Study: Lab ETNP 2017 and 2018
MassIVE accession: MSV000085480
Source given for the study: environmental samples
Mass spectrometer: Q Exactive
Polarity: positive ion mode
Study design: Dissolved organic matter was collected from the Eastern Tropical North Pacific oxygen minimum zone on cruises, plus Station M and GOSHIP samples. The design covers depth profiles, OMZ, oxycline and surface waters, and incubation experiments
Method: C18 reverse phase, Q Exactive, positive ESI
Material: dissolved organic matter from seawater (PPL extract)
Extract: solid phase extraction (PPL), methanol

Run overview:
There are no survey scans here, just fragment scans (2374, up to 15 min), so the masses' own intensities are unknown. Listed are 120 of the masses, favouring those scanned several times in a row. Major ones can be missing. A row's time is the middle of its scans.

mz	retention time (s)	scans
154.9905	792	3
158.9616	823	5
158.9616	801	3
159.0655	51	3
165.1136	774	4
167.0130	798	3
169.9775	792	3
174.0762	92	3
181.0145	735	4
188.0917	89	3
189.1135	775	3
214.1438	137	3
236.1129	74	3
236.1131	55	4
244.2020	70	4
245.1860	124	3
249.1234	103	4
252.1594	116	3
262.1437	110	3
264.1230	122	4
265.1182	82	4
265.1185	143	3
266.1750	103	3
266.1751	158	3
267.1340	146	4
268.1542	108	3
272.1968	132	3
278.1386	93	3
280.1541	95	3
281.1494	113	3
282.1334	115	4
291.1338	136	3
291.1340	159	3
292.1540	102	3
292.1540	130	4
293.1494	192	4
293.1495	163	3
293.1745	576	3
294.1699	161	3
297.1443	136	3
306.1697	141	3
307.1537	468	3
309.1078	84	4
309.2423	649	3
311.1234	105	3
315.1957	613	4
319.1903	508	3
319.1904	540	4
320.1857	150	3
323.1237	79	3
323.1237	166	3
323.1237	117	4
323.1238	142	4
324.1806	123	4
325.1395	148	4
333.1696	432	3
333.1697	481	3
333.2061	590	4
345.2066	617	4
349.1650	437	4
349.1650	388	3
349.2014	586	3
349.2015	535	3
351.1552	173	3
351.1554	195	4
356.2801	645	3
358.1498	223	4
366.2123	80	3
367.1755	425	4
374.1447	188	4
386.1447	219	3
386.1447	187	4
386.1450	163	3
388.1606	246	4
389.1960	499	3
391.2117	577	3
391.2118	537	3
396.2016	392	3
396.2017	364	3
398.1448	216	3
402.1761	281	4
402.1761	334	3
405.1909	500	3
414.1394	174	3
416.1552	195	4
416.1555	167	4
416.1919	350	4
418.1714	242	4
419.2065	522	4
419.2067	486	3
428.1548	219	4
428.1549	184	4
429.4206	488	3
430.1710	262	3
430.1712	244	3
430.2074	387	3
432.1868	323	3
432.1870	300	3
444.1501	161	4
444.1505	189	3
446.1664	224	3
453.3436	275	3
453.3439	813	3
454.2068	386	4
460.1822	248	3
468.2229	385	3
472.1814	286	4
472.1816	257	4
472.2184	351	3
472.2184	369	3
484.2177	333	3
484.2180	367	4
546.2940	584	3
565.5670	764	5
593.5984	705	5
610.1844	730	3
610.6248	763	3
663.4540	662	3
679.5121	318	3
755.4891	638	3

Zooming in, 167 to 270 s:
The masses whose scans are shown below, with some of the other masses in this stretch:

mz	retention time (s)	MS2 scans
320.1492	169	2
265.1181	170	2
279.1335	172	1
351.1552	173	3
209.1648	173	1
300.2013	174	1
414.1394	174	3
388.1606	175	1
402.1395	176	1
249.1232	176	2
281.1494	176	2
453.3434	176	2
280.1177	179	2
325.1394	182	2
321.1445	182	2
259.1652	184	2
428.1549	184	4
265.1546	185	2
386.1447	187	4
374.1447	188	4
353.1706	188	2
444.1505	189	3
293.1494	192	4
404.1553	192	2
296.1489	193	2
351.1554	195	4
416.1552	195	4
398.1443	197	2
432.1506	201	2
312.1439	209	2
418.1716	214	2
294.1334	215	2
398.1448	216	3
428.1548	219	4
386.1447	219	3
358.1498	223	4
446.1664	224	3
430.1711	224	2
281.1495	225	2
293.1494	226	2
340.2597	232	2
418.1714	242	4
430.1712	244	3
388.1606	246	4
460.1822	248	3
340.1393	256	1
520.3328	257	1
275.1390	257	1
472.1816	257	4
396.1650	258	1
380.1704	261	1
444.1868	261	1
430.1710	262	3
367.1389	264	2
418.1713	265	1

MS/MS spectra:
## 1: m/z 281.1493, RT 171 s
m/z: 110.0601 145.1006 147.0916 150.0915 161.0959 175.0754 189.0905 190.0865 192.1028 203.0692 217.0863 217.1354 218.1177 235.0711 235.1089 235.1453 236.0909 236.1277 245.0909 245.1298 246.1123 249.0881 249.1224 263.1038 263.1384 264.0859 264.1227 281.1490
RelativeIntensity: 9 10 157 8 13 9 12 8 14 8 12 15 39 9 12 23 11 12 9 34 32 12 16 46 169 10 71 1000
Ion formula C14H21N2O4+; adduct and structure open.

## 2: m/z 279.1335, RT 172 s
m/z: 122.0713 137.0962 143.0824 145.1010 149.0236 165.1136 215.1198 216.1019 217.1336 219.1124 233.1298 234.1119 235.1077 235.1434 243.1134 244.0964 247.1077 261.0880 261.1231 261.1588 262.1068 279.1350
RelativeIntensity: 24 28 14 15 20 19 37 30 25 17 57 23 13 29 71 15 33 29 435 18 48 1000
Ion formula C14H19N2O4+; adduct and structure open.

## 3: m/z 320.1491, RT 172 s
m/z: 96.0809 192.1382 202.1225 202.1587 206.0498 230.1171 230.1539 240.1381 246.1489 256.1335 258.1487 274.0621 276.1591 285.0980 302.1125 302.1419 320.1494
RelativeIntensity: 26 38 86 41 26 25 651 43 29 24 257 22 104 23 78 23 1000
C17H22NO5+; most likely C17H21NO5 as [M+H]+. No structure assigned.

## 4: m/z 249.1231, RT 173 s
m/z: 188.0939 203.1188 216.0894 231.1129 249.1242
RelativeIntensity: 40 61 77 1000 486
C13H17N2O3+; most likely C13H16N2O3 as [M+H]+. No structure assigned.
Chance of each structure for C13H16N2O3 [M+H]+: CC1=C(N2CC2)C(=O)C(CCO)=C(N2CC2)C1=O, p=7% | Cc1c(CO)c2c(n1C)C(=O)C=C(N(C)C)C2=O, p=7% | other, p=86%

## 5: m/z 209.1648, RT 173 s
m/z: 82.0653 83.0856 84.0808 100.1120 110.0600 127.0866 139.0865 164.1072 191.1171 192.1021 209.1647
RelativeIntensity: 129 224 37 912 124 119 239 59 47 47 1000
Ion formula C12H21N2O+; adduct and structure open.

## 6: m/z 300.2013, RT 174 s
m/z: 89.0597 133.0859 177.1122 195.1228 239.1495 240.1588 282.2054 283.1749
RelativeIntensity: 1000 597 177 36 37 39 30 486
[M+NH4]+ of C12H26O7: Hexaethylene glycol, OCCOCCOCCOCCOCCOCCO. Class: Organooxygen compounds.
Chance of each structure for C12H26O7 [M+NH4]+: Hexaethylene glycol, OCCOCCOCCOCCOCCOCCO, p=95% | other, p=5%

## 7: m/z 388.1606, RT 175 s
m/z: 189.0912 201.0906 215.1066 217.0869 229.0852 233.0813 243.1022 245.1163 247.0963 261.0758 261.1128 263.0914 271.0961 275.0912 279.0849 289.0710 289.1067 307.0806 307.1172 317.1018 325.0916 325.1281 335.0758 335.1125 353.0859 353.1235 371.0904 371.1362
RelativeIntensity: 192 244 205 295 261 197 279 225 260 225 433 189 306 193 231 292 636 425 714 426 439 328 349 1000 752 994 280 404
C17H26NO9+; most likely C17H22O9 as [M+NH4]+. No structure assigned.

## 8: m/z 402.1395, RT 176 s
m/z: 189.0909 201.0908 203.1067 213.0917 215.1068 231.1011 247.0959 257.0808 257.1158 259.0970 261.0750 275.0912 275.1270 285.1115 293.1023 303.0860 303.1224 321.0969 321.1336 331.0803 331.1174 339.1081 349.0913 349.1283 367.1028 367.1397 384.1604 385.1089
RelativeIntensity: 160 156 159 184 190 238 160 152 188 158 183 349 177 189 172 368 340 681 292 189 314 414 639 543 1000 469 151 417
Assigned product ions: 367.1028 C17H19O9+, 349.0913 C17H17O8+, 339.1081 C16H19O8+, 321.0969 C16H17O7+. C17H24NO10+; most likely C17H20O10 as [M+NH4]+. No structure assigned.

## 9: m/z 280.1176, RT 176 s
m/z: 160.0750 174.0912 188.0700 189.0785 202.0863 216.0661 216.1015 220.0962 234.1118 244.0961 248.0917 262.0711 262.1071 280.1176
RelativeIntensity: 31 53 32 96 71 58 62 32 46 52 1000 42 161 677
Peaks explained: 262.1071 C14H16NO4+, 248.0917 C13H14NO4+, 202.0863 C12H12NO2+. Ion formula C14H18NO5+; adduct and structure open.

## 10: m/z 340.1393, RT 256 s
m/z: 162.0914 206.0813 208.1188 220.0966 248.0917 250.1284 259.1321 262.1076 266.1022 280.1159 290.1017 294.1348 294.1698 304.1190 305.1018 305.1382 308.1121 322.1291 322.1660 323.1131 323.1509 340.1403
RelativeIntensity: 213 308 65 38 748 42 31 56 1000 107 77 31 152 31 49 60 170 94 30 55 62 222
Fragments: 266.1022 C13H16NO5+, 248.0917 C13H14NO4+, 206.0813 C11H12NO3+. C16H22NO7+; most likely C16H21NO7 as [M+H]+. No structure assigned.

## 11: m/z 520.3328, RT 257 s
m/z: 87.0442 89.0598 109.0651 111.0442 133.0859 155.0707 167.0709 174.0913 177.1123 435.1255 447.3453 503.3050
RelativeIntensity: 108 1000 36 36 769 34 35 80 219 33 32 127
Level 3: C22H46O12 | [M+NH4]+ | undecaethylene glycol or isomer | C(COCCOCCOCCOCCO)OCCOCCOCCOCCOCCOCCO. (Organic oxygen compounds / Organooxygen compounds)

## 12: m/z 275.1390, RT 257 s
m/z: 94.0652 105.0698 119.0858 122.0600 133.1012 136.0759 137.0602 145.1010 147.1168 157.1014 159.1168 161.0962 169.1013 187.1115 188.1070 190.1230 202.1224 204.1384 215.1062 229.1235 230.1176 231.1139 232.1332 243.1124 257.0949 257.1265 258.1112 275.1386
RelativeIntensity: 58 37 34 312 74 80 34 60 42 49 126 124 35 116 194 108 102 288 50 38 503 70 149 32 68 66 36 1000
Assigned product ions: 230.1176 C14H16NO2+, 122.0600 C7H8NO+. Ion formula C15H19N2O3+; adduct and structure open.

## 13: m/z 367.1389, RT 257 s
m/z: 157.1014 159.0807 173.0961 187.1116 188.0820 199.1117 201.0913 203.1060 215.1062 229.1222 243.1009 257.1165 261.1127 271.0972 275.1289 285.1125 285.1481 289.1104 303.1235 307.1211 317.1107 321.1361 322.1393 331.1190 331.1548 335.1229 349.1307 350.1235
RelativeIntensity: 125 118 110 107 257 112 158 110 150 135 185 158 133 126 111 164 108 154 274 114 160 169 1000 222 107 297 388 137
Precursor loses 2 H2O to 331.1190, CH2O2 + H2O to 303.1235. C18H23O8+; most likely C18H22O8 as [M+H]+. No structure assigned.

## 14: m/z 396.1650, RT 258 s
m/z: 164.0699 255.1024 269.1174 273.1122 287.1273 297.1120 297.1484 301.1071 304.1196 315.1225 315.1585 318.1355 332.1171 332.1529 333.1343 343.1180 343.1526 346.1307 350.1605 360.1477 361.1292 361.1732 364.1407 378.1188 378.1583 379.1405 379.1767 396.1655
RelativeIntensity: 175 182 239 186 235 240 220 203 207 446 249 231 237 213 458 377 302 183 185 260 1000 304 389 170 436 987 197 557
Fragment formulas: 379.1405 C19H23O8+, 361.1292 C19H21O7+, 333.1343 C18H21O6+, 315.1225 C18H19O5+. Ion formula C19H26NO8+; adduct and structure open.

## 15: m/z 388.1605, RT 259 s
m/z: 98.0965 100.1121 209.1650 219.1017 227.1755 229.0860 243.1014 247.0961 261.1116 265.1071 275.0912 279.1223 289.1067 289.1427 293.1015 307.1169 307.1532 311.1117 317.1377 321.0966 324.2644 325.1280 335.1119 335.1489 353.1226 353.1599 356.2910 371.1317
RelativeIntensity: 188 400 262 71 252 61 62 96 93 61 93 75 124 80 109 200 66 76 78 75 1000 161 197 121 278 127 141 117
Precursor loses H2O + NH3 to 353.1226. Fragments: 353.1226 C17H21O8+, 335.1119 C17H19O7+, 325.1280 C16H21O7+, 307.1169 C16H19O6+. Tentative composition C17H26NO9+.

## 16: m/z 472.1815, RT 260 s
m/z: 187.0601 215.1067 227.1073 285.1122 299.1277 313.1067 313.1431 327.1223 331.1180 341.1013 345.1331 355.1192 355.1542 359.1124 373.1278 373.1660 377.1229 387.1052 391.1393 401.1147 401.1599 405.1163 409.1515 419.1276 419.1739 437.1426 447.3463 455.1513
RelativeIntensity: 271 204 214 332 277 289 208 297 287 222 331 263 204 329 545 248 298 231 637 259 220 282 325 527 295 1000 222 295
Peaks explained: 437.1426 C21H25O10+, 391.1393 C20H23O8+, 373.1278 C20H21O7+. C21H30NO11+; most likely C21H26O11 as [M+NH4]+. No structure assigned.

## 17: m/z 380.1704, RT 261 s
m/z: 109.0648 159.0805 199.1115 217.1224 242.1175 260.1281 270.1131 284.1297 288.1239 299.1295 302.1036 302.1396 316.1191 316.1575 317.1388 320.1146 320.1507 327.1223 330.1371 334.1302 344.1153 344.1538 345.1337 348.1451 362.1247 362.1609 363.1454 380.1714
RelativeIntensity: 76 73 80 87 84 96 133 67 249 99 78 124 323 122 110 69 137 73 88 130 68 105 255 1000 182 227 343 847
Peaks explained: 363.1454 C19H23O7+, 348.1451 C18H22NO6+, 345.1337 C19H21O6+, 316.1191 C17H18NO5+. Ion formula C19H26NO7+; adduct and structure open.

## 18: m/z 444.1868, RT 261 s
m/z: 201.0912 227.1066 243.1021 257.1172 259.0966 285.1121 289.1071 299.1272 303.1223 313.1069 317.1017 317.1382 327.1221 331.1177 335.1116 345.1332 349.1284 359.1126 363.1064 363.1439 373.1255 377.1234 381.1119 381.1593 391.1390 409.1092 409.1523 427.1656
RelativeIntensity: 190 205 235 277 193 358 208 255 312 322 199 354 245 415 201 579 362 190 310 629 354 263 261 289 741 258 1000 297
Assigned ions: 391.1390 C20H23O8+, 363.1439 C19H23O7+. C20H30NO10+; most likely C20H26O10 as [M+NH4]+. No structure assigned.

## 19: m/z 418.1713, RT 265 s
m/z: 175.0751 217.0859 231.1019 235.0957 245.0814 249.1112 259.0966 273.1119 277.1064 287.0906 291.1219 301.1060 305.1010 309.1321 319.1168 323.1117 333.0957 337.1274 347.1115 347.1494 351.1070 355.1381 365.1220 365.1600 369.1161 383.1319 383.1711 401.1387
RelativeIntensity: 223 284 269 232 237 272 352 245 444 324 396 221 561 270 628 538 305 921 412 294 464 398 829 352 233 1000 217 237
C18H28NO10+; most likely C18H24O10 as [M+NH4]+. No structure assigned.

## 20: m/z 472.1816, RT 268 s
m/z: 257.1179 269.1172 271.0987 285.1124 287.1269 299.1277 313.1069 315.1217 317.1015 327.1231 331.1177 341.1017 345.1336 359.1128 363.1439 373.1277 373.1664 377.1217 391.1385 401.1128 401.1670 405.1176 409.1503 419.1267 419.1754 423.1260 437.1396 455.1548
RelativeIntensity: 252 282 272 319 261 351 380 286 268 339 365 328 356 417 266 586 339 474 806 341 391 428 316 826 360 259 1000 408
Precursor loses NH3 to 455.1548. Assigned product ions: 405.1176 C20H21O9+, 391.1385 C20H23O8+, 377.1217 C19H21O8+, 373.1277 C20H21O7+. Ion formula C21H30NO11+; adduct and structure open.

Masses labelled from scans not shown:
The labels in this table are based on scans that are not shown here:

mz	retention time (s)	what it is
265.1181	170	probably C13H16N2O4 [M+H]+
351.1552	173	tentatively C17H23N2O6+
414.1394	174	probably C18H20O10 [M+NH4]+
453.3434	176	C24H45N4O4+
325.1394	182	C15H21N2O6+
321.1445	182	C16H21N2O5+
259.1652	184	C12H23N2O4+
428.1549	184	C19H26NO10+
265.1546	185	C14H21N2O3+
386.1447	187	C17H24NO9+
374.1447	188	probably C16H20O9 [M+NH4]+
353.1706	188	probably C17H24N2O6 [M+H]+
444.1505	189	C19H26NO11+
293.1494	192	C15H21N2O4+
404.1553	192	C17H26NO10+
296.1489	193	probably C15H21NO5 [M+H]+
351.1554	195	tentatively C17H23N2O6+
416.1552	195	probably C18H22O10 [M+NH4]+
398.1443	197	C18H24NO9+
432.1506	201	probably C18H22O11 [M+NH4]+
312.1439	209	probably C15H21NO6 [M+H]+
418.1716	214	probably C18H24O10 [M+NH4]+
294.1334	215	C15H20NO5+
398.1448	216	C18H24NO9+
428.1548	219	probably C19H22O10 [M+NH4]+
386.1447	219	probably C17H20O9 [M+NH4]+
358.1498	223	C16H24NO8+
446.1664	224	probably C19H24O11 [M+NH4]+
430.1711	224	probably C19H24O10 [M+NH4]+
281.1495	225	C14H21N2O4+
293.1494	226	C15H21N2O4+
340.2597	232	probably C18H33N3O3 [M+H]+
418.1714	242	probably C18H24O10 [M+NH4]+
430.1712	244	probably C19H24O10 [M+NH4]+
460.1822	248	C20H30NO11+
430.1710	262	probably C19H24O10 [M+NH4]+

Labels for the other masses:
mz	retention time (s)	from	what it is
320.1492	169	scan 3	probably C17H21NO5 [M+H]+
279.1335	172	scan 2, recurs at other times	C14H19N2O4+ (perhaps background, or a peak's tail)
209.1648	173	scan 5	C12H21N2O+
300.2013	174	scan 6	Hexaethylene glycol, C12H26O7 [M+NH4]+, usually a lab contaminant
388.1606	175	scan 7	probably C17H22O9 [M+NH4]+
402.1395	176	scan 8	probably C17H20O10 [M+NH4]+
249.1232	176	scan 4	probably C13H16N2O3 [M+H]+
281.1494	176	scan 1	C14H21N2O4+
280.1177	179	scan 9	C14H18NO5+
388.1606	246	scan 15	tentatively C17H26NO9+
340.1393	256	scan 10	probably C16H21NO7 [M+H]+
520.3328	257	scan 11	tentatively undecaethylene glycol or an isomer, C22H46O12 [M+NH4]+, usually a lab contaminant
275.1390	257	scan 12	C15H19N2O3+
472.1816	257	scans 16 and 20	probably C21H26O11 [M+NH4]+
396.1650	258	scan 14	C19H26NO8+
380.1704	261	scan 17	C19H26NO7+
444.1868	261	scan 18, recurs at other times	probably C20H26O10 [M+NH4]+ (perhaps background, or a peak's tail)
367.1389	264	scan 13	probably C18H22O8 [M+H]+
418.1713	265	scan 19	probably C18H24O10 [M+NH4]+